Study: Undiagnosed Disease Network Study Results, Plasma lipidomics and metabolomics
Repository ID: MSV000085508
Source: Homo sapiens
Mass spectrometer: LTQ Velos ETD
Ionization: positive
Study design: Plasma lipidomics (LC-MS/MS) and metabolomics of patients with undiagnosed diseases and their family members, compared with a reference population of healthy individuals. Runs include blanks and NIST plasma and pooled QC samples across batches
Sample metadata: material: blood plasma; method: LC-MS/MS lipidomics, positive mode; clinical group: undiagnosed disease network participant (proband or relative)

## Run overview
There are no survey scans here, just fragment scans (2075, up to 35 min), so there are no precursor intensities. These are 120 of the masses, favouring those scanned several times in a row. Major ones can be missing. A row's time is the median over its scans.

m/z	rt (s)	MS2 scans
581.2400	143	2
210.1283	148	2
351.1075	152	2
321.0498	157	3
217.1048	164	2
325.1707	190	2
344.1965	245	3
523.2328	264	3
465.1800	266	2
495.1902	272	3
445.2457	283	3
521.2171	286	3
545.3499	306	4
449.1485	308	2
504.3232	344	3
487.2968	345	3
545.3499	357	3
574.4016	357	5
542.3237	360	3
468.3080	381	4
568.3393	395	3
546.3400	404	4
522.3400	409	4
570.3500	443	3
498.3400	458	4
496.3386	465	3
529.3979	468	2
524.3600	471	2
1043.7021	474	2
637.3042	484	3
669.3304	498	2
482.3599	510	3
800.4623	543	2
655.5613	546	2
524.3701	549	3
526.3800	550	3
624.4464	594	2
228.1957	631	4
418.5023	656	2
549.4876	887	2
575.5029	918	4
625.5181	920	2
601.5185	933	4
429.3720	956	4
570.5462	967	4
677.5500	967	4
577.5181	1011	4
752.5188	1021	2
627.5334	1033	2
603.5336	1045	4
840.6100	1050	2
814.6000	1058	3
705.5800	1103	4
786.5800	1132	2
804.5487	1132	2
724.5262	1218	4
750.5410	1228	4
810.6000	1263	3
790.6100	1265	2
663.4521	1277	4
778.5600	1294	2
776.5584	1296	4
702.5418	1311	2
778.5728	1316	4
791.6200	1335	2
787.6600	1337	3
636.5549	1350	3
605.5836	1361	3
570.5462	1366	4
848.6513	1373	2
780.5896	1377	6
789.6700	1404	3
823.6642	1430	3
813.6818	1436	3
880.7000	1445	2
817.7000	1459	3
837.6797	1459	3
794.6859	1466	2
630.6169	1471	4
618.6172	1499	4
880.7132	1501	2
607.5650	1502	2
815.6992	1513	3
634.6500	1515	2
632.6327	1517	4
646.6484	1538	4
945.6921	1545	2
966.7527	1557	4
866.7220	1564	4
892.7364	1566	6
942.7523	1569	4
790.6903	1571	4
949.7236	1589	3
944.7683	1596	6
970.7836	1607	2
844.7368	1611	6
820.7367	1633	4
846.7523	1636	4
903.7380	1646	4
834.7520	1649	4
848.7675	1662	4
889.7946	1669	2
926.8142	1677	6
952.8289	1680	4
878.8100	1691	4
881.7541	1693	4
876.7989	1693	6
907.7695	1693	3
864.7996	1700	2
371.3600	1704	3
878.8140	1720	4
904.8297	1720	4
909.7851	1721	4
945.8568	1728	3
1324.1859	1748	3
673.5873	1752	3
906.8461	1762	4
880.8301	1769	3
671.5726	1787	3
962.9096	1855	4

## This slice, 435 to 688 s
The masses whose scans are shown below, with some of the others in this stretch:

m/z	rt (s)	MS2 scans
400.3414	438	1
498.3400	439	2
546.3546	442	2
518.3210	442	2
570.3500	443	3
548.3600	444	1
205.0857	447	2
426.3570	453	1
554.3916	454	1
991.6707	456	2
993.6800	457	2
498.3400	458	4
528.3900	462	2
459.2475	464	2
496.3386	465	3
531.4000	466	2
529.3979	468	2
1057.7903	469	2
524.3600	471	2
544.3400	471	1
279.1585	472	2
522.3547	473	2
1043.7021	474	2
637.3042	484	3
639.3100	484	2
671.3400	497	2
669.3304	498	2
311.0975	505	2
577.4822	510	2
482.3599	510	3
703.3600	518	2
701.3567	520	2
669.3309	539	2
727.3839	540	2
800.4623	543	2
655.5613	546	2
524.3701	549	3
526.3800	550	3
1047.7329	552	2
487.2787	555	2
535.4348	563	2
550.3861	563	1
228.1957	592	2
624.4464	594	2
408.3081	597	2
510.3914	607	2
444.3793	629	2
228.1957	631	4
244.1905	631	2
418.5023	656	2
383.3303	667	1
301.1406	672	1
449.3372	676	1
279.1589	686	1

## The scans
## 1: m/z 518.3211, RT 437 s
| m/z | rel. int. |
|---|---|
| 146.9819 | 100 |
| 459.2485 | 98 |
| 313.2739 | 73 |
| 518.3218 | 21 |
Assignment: A weak lead: LPC 16:0, C24H50NO7P, [M+Na]+. Estimated probability 0.64.
Fragment ions: m/z 146.9819 C2H5NaO4P+; m/z 313.2739 C19H37O3+; m/z 459.2485 C21H41NaO7P+; m/z 518.3218 precursor

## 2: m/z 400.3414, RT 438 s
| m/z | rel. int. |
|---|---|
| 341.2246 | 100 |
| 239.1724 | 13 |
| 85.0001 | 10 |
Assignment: Composition C23H46NO4+; not identified further. A better scan would help confirm this. Some main peaks are unassigned, so the spectrum may be mixed.

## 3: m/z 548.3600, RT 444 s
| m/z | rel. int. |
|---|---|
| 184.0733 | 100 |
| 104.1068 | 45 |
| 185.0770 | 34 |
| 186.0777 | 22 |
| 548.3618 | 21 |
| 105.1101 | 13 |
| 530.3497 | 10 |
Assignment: A weak lead: LPC 20:3, C28H52NO7P, [M+H]+. The selected precursor is its M+2 isotope peak. Estimated probability 0.55.

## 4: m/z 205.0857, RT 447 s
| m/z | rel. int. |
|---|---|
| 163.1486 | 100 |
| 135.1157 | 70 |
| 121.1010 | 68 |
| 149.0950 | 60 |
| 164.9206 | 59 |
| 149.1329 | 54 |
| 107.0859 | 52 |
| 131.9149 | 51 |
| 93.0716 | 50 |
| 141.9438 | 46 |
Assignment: Ion formula probably C12H13O3+. A better scan would help confirm this.

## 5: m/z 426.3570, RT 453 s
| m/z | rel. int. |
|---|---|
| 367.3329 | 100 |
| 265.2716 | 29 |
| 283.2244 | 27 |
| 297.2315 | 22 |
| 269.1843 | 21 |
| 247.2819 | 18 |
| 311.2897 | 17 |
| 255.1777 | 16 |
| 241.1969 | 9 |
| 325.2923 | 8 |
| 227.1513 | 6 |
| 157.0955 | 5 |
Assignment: Ion formula probably C25H48NO4+. A better scan would help confirm this.

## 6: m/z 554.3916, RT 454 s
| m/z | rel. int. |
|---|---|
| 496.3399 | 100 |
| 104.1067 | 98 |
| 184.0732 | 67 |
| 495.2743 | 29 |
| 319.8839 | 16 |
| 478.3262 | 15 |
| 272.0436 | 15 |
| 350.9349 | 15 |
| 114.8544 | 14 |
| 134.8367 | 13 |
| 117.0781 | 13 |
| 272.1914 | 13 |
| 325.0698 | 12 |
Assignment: Ion formula probably C26H57N3O7P+. Estimated probability 0.72.
Fragment ions: m/z 104.1067 C5H14NO+; m/z 184.0732 C5H15NO4P+; m/z 496.3399 C24H51NO7P+

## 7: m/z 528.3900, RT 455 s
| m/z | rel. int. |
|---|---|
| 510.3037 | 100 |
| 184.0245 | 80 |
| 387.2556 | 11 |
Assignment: Ion formula probably C29H54NO7+. A better scan would help confirm this. Some main peaks are unassigned, so the spectrum may be mixed.

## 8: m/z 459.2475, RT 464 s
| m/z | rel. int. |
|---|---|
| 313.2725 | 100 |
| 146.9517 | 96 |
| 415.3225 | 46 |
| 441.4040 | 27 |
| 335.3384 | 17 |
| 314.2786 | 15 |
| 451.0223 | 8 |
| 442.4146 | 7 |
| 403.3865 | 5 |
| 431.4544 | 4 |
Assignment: A weak lead: LPA 18:1, C21H41O7P, [M+Na]+.

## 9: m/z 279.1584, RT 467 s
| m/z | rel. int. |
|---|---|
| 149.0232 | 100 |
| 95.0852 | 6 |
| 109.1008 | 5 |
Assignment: Tentatively Dibutyl phthalate, CCCCOC(=O)c1ccccc1C(=O)OCCCC or a related isomer (C16H22O4, [M+H]+). Estimated probability 0.52.
Fragment ions: m/z 95.0852 C7H11+; m/z 109.1008 C8H13+; m/z 149.0232 C8H5O3+

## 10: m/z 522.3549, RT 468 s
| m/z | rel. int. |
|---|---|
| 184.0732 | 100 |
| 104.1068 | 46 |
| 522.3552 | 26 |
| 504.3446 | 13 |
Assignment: [M+H]+ of LPC 18:1, C26H52NO7P (rule-based lipid annotation).
Fragment ions: m/z 104.1068 C5H14NO+; m/z 184.0732 C5H15NO4P+; m/z 504.3446 C26H51NO6P+; m/z 522.3552 precursor

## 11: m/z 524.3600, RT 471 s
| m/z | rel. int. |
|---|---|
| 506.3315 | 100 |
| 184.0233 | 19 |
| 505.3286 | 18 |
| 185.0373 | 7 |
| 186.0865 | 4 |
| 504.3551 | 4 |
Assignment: Ion formula probably C26H53NO7P+. The selected precursor is its M+2 isotope peak.

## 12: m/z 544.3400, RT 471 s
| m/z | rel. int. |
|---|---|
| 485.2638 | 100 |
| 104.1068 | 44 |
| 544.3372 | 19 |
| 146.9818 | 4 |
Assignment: Likely the lipid LPC 20:4 (C28H50NO7P, [M+H]+). Estimated probability 0.87.
Fragment ions: m/z 104.1068 C5H14NO+; m/z 485.2638 C25H42O7P+; m/z 544.3372 precursor

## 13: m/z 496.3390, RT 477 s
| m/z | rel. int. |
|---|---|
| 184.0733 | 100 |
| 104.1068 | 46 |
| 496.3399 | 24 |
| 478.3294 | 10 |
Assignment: [M+H]+ of LPC 16:0, C24H50NO7P (rule-based lipid annotation).
Fragment ions: m/z 104.1068 C5H14NO+; m/z 184.0733 C5H15NO4P+; m/z 478.3294 C24H49NO6P+; m/z 496.3399 precursor

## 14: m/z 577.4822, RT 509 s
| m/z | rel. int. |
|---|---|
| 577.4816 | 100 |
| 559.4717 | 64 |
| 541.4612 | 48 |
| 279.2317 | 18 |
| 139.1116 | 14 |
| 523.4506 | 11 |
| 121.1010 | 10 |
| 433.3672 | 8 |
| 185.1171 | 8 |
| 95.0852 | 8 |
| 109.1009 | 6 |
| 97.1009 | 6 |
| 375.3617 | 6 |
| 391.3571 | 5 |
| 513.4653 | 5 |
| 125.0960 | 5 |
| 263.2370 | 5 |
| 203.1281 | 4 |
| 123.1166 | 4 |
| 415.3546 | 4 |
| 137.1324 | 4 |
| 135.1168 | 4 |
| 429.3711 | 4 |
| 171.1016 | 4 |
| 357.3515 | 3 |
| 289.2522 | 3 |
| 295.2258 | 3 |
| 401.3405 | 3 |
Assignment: Composition C36H65O5+; not identified further. Estimated probability 0.99.
Fragment ions: m/z 95.0852 C7H11+; m/z 97.1009 C7H13+; m/z 109.1009 C8H13+; m/z 121.1010 C9H13+; m/z 123.1166 C9H15+; m/z 125.0960 C8H13O+; m/z 135.1168 C10H15+; m/z 137.1324 C10H17+; m/z 139.1116 C9H15O+; m/z 171.1016 C9H15O3+; m/z 185.1171 C10H17O3+; m/z 203.1281 C10H19O4+; m/z 263.2370 C18H31O+; m/z 279.2317 C18H31O2+; m/z 289.2522 C20H33O+; m/z 295.2258 C18H31O3+; m/z 357.3515 C26H45+; m/z 375.3617 C26H47O+; m/z 391.3571 C26H47O2+; m/z 401.3405 C27H45O2+; m/z 429.3711 C29H49O2+; m/z 433.3672 C28H49O3+; m/z 513.4653 C35H61O2+; m/z 523.4506 C36H59O2+; m/z 541.4612 C36H61O3+; m/z 559.4717 C36H63O4+; m/z 577.4816 precursor

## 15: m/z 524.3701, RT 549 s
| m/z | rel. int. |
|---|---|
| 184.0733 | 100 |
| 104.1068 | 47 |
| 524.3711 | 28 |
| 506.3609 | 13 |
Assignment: Lipid: LPC 18:0 (C26H54NO7P, [M+H]+).
Fragment ions: m/z 104.1068 C5H14NO+; m/z 184.0733 C5H15NO4P+; m/z 506.3609 C26H53NO6P+; m/z 524.3711 precursor

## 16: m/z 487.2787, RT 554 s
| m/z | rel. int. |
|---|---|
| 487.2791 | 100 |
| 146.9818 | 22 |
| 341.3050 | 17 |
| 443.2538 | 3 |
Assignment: Likely formula C23H45O7P ([M+Na]+, ion C23H45NaO7P+). Estimated probability 0.90. Likely class: Glycerophospholipids.
Fragment ions: m/z 146.9818 C2H5NaO4P+; m/z 341.3050 C21H41O3+; m/z 487.2791 precursor
Chance of each structure for C23H45O7P [M+Na]+: 19% CCCCCCCCCCCCCCCCCC(=O)OCC(O)COP1(=O)OCCO1 (in silico); 81% none of these

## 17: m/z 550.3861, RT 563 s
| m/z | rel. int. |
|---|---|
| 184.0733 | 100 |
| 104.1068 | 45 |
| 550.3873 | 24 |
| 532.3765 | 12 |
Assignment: Level 3: LPC 20:1 | C28H56NO7P | [M+H]+.
Fragment ions: m/z 104.1068 C5H14NO+; m/z 184.0733 C5H15NO4P+; m/z 532.3765 C28H55NO6P+; m/z 550.3873 precursor

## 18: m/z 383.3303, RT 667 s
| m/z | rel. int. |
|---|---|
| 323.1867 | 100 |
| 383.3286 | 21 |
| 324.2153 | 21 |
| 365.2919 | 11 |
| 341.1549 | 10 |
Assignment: Ion formula probably C27H43O+. A better scan would help confirm this. Some main peaks are unassigned, so the spectrum may be mixed.

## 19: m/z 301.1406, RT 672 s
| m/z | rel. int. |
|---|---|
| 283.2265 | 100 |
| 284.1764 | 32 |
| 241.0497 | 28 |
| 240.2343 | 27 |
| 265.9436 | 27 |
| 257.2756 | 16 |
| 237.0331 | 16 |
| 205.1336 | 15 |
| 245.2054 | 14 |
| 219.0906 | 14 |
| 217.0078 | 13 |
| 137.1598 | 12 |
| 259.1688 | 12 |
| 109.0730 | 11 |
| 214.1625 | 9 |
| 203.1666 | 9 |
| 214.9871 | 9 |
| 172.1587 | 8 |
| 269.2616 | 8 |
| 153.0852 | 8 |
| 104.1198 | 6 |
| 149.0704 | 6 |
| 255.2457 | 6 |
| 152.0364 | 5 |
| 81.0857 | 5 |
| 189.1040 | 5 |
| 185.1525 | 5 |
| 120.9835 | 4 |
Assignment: Composition C16H22NaO4+; not identified further. This ion alone may not settle the call.

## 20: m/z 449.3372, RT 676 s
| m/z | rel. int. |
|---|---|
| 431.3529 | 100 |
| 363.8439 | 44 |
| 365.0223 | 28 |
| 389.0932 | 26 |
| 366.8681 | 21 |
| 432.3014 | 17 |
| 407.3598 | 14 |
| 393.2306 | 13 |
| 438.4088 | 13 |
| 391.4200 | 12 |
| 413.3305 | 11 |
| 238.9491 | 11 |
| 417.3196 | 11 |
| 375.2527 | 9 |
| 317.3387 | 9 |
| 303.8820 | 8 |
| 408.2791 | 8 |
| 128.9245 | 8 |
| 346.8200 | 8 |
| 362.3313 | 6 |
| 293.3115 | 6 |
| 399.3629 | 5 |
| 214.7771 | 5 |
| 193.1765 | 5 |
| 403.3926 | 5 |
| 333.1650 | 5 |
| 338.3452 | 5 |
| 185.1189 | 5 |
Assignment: Ion formula probably C26H45N2O4+. A better scan would help confirm this. Some main peaks are unassigned, so the spectrum may be mixed.

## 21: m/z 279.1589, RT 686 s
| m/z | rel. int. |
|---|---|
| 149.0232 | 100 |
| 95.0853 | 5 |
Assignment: Likely formula C16H22O4 ([M+H]+, ion C16H23O4+). Estimated probability 0.95. Likely class: Benzene and substituted derivatives.
Fragment ions: m/z 95.0853 C7H11+; m/z 149.0232 C8H5O3+

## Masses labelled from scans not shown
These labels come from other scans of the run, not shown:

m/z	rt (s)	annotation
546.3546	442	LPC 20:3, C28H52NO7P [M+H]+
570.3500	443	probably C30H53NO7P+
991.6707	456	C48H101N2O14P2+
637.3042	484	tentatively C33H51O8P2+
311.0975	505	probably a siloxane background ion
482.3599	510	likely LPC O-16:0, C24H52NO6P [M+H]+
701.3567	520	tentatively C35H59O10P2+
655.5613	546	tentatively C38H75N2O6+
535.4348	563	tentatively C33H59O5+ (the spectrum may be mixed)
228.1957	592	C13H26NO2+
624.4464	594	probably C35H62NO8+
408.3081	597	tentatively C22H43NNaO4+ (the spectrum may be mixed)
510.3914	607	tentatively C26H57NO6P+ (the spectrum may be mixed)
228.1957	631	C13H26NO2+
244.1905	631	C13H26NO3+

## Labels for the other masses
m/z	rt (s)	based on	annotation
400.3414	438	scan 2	probably C23H46NO4+ (the spectrum may be mixed)
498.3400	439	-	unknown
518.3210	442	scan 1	tentatively LPC 16:0, C24H50NO7P [M+Na]+
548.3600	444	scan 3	perhaps an isotope peak of C28H53NO7P+
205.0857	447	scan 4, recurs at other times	tentatively C12H13O3+ (perhaps background, or a peak's tail)
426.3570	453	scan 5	tentatively C25H48NO4+
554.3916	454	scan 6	tentatively C26H57N3O7P+
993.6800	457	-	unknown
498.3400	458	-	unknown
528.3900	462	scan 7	tentatively C29H54NO7+ (the spectrum may be mixed)
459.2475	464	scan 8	tentatively LPA 18:1, C21H41O7P [M+Na]+
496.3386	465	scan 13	LPC 16:0, C24H50NO7P [M+H]+
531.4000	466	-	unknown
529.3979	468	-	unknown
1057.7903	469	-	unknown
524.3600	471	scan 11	perhaps an isotope peak of C26H53NO7P+
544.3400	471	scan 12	likely LPC 20:4, C28H50NO7P [M+H]+
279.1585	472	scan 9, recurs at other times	tentatively Dibutyl phthalate or an isomer, C16H22O4 [M+H]+, usually a lab contaminant (perhaps background, or a peak's tail)
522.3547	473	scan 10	LPC 18:1, C26H52NO7P [M+H]+
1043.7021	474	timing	probably [2M+H]+ of the molecule that gives 522.3547 (LPC 18:1)
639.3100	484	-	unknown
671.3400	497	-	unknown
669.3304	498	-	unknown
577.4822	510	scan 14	C36H65O5+
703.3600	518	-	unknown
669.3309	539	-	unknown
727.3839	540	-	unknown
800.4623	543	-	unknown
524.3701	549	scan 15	LPC 18:0, C26H54NO7P [M+H]+
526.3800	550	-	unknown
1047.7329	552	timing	probably [2M+H]+ of the molecule that gives 524.3701 (LPC 18:0)
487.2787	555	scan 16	probably C23H45O7P [M+Na]+
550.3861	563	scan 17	LPC 20:1, C28H56NO7P [M+H]+
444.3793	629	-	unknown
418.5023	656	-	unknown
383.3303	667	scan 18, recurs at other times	tentatively C27H43O+ (the spectrum may be mixed) (perhaps background, or a peak's tail)
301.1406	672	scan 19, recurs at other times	probably C16H22NaO4+ (perhaps background, or a peak's tail)
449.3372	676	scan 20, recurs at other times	tentatively C26H45N2O4+ (the spectrum may be mixed) (perhaps background, or a peak's tail)
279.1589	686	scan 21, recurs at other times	probably C16H22O4 [M+H]+ (perhaps background, or a peak's tail)

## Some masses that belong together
- At 473 s, 2 masses probably come from one molecule, LPC 18:1 (C26H52NO7P): 522.3547 [M+H]+ and 1043.7021 [2M+H]+.
- At 549 s, 2 masses probably come from one molecule, LPC 18:0 (C26H54NO7P): 524.3701 [M+H]+ and 1047.7329 [2M+H]+.